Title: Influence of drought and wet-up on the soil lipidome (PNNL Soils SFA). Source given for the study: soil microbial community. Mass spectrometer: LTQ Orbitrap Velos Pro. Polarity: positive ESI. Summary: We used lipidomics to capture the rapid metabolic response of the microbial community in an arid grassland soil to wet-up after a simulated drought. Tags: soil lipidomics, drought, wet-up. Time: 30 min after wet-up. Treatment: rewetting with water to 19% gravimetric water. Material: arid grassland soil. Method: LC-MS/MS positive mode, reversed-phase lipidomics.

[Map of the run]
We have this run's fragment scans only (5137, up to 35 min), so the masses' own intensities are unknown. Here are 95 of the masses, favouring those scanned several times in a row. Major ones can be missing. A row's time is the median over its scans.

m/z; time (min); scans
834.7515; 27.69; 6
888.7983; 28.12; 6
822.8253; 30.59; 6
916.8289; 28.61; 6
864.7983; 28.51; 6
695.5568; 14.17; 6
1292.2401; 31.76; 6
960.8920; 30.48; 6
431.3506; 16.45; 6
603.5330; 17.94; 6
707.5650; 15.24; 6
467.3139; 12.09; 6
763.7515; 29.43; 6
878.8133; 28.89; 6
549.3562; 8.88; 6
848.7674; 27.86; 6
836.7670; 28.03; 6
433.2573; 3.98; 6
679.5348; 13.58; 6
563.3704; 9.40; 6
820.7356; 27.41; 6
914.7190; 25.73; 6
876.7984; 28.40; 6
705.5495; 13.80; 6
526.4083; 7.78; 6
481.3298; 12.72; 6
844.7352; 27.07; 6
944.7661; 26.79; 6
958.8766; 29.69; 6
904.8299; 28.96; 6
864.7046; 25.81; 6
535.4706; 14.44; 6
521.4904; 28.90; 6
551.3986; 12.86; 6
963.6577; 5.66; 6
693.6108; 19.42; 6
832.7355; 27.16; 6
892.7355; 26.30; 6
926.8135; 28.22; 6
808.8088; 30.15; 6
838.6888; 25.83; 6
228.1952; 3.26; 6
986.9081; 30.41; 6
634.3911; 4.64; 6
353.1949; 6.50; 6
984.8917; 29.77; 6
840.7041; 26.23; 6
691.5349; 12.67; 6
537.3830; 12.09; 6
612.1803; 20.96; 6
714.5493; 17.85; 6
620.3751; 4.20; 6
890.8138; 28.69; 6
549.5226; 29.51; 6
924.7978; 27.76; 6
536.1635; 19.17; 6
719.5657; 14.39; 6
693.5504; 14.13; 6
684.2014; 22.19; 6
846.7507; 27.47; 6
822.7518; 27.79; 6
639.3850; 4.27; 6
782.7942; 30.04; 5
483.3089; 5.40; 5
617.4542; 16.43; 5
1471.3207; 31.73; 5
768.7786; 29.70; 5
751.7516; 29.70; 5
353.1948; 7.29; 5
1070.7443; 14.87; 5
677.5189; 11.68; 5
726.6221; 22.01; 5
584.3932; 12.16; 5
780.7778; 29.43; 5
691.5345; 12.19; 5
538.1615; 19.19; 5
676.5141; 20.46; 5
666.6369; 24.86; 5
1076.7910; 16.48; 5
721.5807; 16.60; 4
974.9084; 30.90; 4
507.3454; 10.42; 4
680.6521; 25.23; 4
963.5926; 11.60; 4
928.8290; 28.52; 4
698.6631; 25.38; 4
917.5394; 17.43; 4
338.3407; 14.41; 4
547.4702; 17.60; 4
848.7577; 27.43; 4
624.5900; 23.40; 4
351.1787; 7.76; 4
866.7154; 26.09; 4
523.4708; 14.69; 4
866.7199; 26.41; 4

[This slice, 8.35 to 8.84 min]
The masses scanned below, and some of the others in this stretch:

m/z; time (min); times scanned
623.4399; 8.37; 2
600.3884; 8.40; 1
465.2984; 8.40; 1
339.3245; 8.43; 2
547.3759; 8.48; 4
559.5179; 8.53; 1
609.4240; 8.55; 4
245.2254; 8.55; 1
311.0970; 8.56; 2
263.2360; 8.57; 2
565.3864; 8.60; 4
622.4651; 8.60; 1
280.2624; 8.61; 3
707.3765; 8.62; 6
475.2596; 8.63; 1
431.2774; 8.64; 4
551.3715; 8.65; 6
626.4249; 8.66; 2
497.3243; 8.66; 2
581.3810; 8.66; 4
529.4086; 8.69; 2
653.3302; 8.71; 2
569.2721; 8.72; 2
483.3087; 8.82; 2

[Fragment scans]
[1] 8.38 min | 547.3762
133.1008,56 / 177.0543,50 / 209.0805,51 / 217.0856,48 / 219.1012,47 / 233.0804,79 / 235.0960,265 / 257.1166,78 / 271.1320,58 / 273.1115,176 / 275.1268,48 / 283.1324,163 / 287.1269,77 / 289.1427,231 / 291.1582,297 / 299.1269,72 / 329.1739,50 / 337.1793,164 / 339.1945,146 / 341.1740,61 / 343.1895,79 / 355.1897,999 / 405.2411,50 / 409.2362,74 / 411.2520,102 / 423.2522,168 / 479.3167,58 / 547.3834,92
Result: Best ion formula, uncertain: C36H51O4+. This ion alone may not settle the call.
Peak formulas, by exact mass: 133.1008 C10H13+; 177.0543 C10H9O3+; 209.0805 C11H13O4+; 217.0856 C13H13O3+; 219.1012 C13H15O3+; 233.0804 C13H13O4+; 235.0960 C13H15O4+; 257.1166 C16H17O3+; 271.1320 C17H19O3+; 273.1115 C16H17O4+; 275.1268 C16H19O4+; 283.1324 C18H19O3+; 287.1269 C17H19O4+; 289.1427 C17H21O4+; 291.1582 C17H23O4+; 299.1269 C18H19O4+; 329.1739 C20H25O4+; 337.1793 C22H25O3+; 339.1945 C22H27O3+; 341.1740 C21H25O4+; 343.1895 C21H27O4+; 355.1897 C22H27O4+; 405.2411 C27H33O3+; 409.2362 C26H33O4+; 411.2520 C26H35O4+; 423.2522 C27H35O4+

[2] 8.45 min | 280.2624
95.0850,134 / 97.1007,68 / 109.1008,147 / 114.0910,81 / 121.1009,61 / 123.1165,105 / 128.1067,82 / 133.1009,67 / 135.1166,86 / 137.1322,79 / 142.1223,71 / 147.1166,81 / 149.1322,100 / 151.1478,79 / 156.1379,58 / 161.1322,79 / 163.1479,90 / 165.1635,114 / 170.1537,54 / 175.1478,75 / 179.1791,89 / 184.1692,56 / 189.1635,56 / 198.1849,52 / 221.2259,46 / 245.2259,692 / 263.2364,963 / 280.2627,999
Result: The ion is C18H34NO+.
Peak formulas, by exact mass: 95.0850 C7H11+; 97.1007 C7H13+; 109.1008 C8H13+; 114.0910 C6H12NO+; 121.1009 C9H13+; 123.1165 C9H15+; 128.1067 C7H14NO+; 133.1009 C10H13+; 135.1166 C10H15+; 137.1322 C10H17+; 142.1223 C8H16NO+; 147.1166 C11H15+; 149.1322 C11H17+; 151.1478 C11H19+; 156.1379 C9H18NO+; 163.1479 C12H19+; 165.1635 C12H21+; 170.1537 C10H20NO+; 179.1791 C13H23+; 184.1692 C11H22NO+ (loss of C7H12); 198.1849 C12H24NO+ (loss of C6H10); 221.2259 C16H29+ (loss of C2H5NO); 245.2259 C18H29+ (loss of H2O + NH3); 263.2364 C18H31O+ (loss of NH3); 280.2627 C18H34NO+ (precursor)

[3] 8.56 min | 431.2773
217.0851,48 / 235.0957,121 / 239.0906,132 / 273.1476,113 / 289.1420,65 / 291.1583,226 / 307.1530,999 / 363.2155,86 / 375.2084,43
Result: The ion is C26H39O5+.
Peak formulas, by exact mass: 217.0851 C13H13O3+; 235.0957 C13H15O4+; 239.0906 C12H15O5+; 273.1476 C17H21O3+; 289.1420 C17H21O4+; 291.1583 C17H23O4+; 307.1530 C17H23O5+; 363.2155 C21H31O5+ (loss of C5H8)

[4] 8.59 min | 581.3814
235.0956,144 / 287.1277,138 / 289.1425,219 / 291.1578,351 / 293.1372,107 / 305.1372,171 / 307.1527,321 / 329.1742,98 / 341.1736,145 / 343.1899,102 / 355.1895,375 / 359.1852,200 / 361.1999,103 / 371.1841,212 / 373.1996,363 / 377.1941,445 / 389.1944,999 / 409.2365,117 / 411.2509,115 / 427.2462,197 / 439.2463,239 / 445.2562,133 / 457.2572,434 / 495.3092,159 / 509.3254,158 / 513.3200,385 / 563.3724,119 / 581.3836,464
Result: Best ion formula, uncertain: C36H53O6+.
Peak formulas, by exact mass: 235.0956 C13H15O4+; 287.1277 C17H19O4+; 289.1425 C17H21O4+; 291.1578 C17H23O4+; 293.1372 C16H21O5+; 305.1372 C17H21O5+; 307.1527 C17H23O5+; 329.1742 C20H25O4+; 341.1736 C21H25O4+; 343.1899 C21H27O4+; 355.1895 C22H27O4+; 359.1852 C21H27O5+; 361.1999 C21H29O5+; 371.1841 C22H27O5+; 373.1996 C22H29O5+; 377.1941 C21H29O6+; 389.1944 C22H29O6+; 409.2365 C26H33O4+; 411.2509 C26H35O4+; 427.2462 C26H35O5+; 439.2463 C27H35O5+; 445.2562 C26H37O6+; 457.2572 C27H37O6+; 495.3092 C31H43O5+ (loss of C5H10O); 509.3254 C32H45O5+ (loss of C4H8O); 513.3200 C31H45O6+ (loss of C5H8); 563.3724 C36H51O5+ (loss of H2O); 581.3836 C36H53O6+ (precursor)

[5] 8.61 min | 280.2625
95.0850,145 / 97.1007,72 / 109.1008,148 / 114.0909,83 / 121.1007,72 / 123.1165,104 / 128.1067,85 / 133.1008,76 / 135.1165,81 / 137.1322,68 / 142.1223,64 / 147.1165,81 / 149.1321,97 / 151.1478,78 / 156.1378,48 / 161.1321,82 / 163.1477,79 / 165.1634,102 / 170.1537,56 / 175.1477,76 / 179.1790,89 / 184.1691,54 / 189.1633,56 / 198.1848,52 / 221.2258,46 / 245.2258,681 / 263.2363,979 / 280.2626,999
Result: The ion is C18H34NO+. May be an in-source fragment.
Peak formulas, by exact mass: 95.0850 C7H11+; 97.1007 C7H13+; 109.1008 C8H13+; 114.0909 C6H12NO+; 121.1007 C9H13+; 123.1165 C9H15+; 128.1067 C7H14NO+; 133.1008 C10H13+; 135.1165 C10H15+; 137.1322 C10H17+; 142.1223 C8H16NO+; 147.1165 C11H15+; 149.1321 C11H17+; 151.1478 C11H19+; 156.1378 C9H18NO+; 163.1477 C12H19+; 165.1634 C12H21+; 170.1537 C10H20NO+; 179.1790 C13H23+; 184.1691 C11H22NO+ (loss of C7H12); 198.1848 C12H24NO+ (loss of C6H10); 221.2258 C16H29+ (loss of C2H5NO); 245.2258 C18H29+ (loss of H2O + NH3); 263.2363 C18H31O+ (loss of NH3); 280.2626 C18H34NO+ (precursor)

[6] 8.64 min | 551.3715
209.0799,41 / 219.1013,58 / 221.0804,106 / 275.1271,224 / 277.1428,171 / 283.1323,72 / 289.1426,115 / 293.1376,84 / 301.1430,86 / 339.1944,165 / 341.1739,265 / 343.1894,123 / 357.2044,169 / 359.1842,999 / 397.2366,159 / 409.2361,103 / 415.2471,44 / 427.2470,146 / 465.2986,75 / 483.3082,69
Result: Likely formula C35H50O5 ([M+H]+, ion C35H51O5+).
Peak formulas, by exact mass: 209.0799 C11H13O4+; 219.1013 C13H15O3+; 221.0804 C12H13O4+; 275.1271 C16H19O4+; 277.1428 C16H21O4+; 283.1323 C18H19O3+; 289.1426 C17H21O4+; 293.1376 C16H21O5+; 301.1430 C18H21O4+; 339.1944 C22H27O3+; 341.1739 C21H25O4+; 343.1894 C21H27O4+; 357.2044 C22H29O4+; 359.1842 C21H27O5+; 397.2366 C25H33O4+; 409.2361 C26H33O4+; 415.2471 C25H35O5+; 427.2470 C26H35O5+; 465.2986 C30H41O4+ (loss of C5H10O); 483.3082 C30H43O5+ (loss of C5H8)

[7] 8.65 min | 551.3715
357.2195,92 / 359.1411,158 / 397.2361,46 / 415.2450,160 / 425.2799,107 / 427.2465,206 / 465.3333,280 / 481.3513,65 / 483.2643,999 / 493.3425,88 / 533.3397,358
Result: Best ion formula, uncertain: C35H51O5+. A better scan would help confirm this. Some main peaks are unassigned, so the spectrum may be mixed.

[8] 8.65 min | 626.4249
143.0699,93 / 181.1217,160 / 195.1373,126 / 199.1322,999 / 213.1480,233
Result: Likely formula C34H56O9 ([M+NH4]+, ion C34H60NO9+). Likely class: Macrolides and analogues.
Peak formulas, by exact mass: 143.0699 C7H11O3+; 181.1217 C11H17O2+; 195.1373 C12H19O2+; 199.1322 C11H19O3+; 213.1480 C12H21O3+
Ranked candidates for C34H56O9 [M+NH4]+: CCC1CC2CCC(O2)C(C)C(=O)OC(C(C)C)CC2CCC(O2)C(C)C(=O)OC(CC)CC2CCC(O2)C(C)C(=O)O1 (in silico) 0.07; CCC1CC2CCC(O2)C(CC)C(=O)OC(CC)CC2CCC(O2)C(C)C(=O)OC(CC)CC2CCC(O2)C(C)C(=O)O1 (in silico) 0.03; something else 0.90

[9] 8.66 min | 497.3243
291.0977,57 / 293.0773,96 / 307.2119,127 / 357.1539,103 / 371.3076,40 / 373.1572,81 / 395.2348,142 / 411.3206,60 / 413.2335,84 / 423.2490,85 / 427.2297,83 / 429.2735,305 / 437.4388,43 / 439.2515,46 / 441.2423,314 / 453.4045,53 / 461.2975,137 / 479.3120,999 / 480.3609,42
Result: The ion is C31H45O5+. A better scan would help confirm this.
Peak formulas, by exact mass: 395.2348 C29H31O+; 479.3120 C31H43O4+ (loss of H2O)

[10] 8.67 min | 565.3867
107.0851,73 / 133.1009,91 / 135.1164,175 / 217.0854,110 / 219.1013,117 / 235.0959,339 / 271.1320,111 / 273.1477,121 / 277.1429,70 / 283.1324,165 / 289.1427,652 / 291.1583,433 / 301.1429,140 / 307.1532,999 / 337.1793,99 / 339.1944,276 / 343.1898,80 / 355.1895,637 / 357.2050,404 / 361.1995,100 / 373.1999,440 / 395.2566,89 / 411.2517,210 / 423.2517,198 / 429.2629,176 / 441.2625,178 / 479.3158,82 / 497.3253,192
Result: Best ion formula, uncertain: C36H53O5+. Likely class: Prenol lipids.
Peak formulas, by exact mass: 107.0851 C8H11+; 133.1009 C10H13+; 135.1164 C10H15+; 217.0854 C13H13O3+; 219.1013 C13H15O3+; 235.0959 C13H15O4+; 271.1320 C17H19O3+; 273.1477 C17H21O3+; 277.1429 C16H21O4+; 283.1324 C18H19O3+; 289.1427 C17H21O4+; 291.1583 C17H23O4+; 301.1429 C18H21O4+; 307.1532 C17H23O5+; 337.1793 C22H25O3+; 339.1944 C22H27O3+; 343.1898 C21H27O4+; 355.1895 C22H27O4+; 357.2050 C22H29O4+; 361.1995 C21H29O5+; 373.1999 C22H29O5+; 395.2566 C26H35O3+; 411.2517 C26H35O4+; 423.2517 C27H35O4+; 429.2629 C26H37O5+; 441.2625 C27H37O5+; 479.3158 C31H43O4+ (loss of C5H10O); 497.3253 C31H45O5+ (loss of C5H8)

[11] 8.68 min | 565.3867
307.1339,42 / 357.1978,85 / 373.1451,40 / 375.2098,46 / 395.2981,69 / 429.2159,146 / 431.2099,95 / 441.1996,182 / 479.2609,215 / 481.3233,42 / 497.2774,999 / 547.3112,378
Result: Best ion formula, uncertain: C36H53O5+. A better scan would help confirm this. Some main peaks are unassigned, so the spectrum may be mixed.

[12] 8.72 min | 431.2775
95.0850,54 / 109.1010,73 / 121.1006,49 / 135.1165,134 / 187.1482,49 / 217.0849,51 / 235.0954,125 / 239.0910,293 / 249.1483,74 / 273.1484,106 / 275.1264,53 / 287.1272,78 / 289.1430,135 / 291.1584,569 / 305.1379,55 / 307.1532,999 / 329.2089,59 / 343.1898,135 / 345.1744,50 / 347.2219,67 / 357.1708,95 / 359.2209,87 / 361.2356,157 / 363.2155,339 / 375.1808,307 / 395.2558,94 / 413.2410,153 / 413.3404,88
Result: Losses from the precursor: C5H8 to 363.2155. Tentative formulas, best first: C26H39O5+ 0.71. If C26H39O5+: fragment formulas: 395.2558 C26H35O3+, 363.2155 C21H31O5+, 361.2356 C22H33O4+, 359.2209 C22H31O4+, 347.2219 C21H31O4+, 343.1898 C21H27O4+, 329.2089 C21H29O3+, 307.1532 C17H23O5+, 305.1379 C17H21O5+, 291.1584 C17H23O4+, 289.1430 C17H21O4+, 287.1272 C17H19O4+, 275.1264 C16H19O4+, 273.1484 C17H21O3+, 249.1483 C15H21O3+, 239.0910 C12H15O5+, 235.0954 C13H15O4+, 217.0849 C13H13O3+, 187.1482 C14H19+, 135.1165 C10H15+, 121.1006 C9H13+, 109.1010 C8H13+, 95.0850 C7H11+. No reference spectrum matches.

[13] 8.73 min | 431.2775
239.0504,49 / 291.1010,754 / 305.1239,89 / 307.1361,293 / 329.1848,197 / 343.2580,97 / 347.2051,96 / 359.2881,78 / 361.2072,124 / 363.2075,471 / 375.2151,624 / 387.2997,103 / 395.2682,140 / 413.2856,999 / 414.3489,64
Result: The ion is C26H39O5+. A better scan would help confirm this. Some main peaks are unassigned, so the spectrum may be mixed.

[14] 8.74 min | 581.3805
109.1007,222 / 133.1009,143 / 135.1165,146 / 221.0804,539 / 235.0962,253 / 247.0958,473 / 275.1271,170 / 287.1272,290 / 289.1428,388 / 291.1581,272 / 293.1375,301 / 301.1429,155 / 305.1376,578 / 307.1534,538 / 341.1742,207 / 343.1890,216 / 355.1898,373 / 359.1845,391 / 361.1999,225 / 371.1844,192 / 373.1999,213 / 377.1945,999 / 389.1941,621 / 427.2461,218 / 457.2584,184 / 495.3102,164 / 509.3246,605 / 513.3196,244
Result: Best ion formula, uncertain: C36H53O6+.
Peak formulas, by exact mass: 109.1007 C8H13+; 133.1009 C10H13+; 135.1165 C10H15+; 221.0804 C12H13O4+; 235.0962 C13H15O4+; 247.0958 C14H15O4+; 275.1271 C16H19O4+; 287.1272 C17H19O4+; 289.1428 C17H21O4+; 291.1581 C17H23O4+; 293.1375 C16H21O5+; 301.1429 C18H21O4+; 305.1376 C17H21O5+; 307.1534 C17H23O5+; 341.1742 C21H25O4+; 343.1890 C21H27O4+; 355.1898 C22H27O4+; 359.1845 C21H27O5+; 361.1999 C21H29O5+; 371.1844 C22H27O5+; 373.1999 C22H29O5+; 377.1945 C21H29O6+; 389.1941 C22H29O6+; 427.2461 C26H35O5+; 457.2584 C27H37O6+; 495.3102 C31H43O5+ (loss of C5H10O); 509.3246 C32H45O5+ (loss of C4H8O); 513.3196 C31H45O6+ (loss of C5H8)

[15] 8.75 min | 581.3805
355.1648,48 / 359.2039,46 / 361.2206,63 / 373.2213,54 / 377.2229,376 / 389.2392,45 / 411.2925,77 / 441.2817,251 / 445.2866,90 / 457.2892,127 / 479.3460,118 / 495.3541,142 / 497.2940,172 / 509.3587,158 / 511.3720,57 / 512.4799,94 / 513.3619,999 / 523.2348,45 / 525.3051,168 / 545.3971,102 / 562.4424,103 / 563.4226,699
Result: Best ion formula, uncertain: C36H53O6+. A better scan would help confirm this. Some main peaks are unassigned, so the spectrum may be mixed.

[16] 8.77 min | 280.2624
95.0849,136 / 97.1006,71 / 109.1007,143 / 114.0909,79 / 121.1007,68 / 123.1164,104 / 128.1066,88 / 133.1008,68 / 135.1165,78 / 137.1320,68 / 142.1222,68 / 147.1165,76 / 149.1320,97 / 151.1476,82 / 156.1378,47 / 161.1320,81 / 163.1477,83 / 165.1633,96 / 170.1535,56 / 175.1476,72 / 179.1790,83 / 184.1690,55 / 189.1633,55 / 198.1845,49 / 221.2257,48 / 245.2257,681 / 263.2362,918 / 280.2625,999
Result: The ion is C18H34NO+.
Peak formulas, by exact mass: 95.0849 C7H11+; 97.1006 C7H13+; 109.1007 C8H13+; 114.0909 C6H12NO+; 121.1007 C9H13+; 123.1164 C9H15+; 128.1066 C7H14NO+; 133.1008 C10H13+; 135.1165 C10H15+; 137.1320 C10H17+; 142.1222 C8H16NO+; 147.1165 C11H15+; 149.1320 C11H17+; 151.1476 C11H19+; 156.1378 C9H18NO+; 163.1477 C12H19+; 165.1633 C12H21+; 170.1535 C10H20NO+; 179.1790 C13H23+; 184.1690 C11H22NO+ (loss of C7H12); 198.1845 C12H24NO+ (loss of C6H10); 221.2257 C16H29+ (loss of C2H5NO); 245.2257 C18H29+ (loss of H2O + NH3); 263.2362 C18H31O+ (loss of NH3); 280.2625 C18H34NO+ (precursor)

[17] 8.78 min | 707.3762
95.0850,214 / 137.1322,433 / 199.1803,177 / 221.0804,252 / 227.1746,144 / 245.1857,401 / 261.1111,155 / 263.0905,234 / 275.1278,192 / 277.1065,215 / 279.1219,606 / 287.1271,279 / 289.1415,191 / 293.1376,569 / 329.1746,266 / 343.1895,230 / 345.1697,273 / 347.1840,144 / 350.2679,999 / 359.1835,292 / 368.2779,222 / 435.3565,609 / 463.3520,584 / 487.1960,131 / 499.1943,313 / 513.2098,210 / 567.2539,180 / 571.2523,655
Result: Low-mass fragments fit 137.1322 C10H17+, 95.0850 C7H11+. No confident formula. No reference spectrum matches.

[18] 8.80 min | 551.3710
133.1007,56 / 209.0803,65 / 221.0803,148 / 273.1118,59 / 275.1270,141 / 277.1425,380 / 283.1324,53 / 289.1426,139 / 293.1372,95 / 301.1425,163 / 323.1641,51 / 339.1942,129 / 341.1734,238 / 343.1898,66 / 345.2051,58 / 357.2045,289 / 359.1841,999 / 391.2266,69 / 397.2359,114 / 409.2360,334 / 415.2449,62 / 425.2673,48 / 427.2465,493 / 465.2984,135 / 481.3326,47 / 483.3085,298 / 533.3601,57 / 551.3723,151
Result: Best ion formula, uncertain: C35H51O5+.
Peak formulas, by exact mass: 133.1007 C10H13+; 209.0803 C11H13O4+; 221.0803 C12H13O4+; 273.1118 C16H17O4+; 275.1270 C16H19O4+; 277.1425 C16H21O4+; 283.1324 C18H19O3+; 289.1426 C17H21O4+; 293.1372 C16H21O5+; 301.1425 C18H21O4+; 323.1641 C21H23O3+; 339.1942 C22H27O3+; 341.1734 C21H25O4+; 343.1898 C21H27O4+; 345.2051 C21H29O4+; 357.2045 C22H29O4+; 359.1841 C21H27O5+; 391.2266 C26H31O3+; 397.2359 C25H33O4+; 409.2360 C26H33O4+; 415.2449 C25H35O5+; 425.2673 C27H37O4+; 427.2465 C26H35O5+; 465.2984 C30H41O4+ (loss of C5H10O); 483.3085 C30H43O5+ (loss of C5H8); 533.3601 C35H49O4+ (loss of H2O); 551.3723 C35H51O5+ (precursor)

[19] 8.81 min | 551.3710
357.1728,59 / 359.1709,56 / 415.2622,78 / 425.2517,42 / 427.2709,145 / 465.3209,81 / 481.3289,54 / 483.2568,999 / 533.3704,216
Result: Best ion formula, uncertain: C35H51O5+. A better scan would help confirm this. Some main peaks are unassigned, so the spectrum may be mixed.

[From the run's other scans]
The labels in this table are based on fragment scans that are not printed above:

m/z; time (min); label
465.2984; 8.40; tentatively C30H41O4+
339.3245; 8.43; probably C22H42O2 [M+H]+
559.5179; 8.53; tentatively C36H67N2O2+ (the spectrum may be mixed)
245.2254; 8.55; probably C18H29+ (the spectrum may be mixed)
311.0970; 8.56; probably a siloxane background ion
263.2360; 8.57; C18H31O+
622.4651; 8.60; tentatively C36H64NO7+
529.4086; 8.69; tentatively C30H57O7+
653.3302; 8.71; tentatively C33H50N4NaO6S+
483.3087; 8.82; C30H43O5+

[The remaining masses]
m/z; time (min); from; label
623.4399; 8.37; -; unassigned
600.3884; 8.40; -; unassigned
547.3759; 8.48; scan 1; tentatively C36H51O4+
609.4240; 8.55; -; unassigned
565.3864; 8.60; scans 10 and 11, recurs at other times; tentatively C36H53O5+ (perhaps background, or a peak's tail)
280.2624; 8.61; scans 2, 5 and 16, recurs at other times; C18H34NO+ (perhaps background, or a peak's tail)
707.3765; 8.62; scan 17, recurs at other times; unassigned (perhaps background, or a peak's tail)
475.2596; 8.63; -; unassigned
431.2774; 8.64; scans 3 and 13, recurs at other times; C26H39O5+ (perhaps background, or a peak's tail)
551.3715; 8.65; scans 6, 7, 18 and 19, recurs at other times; probably C35H50O5 [M+H]+ (perhaps background, or a peak's tail)
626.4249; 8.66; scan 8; probably C34H56O9 [M+NH4]+
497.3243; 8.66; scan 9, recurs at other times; probably C31H45O5+ (perhaps background, or a peak's tail)
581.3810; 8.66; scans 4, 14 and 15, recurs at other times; tentatively C36H53O6+ (perhaps background, or a peak's tail)
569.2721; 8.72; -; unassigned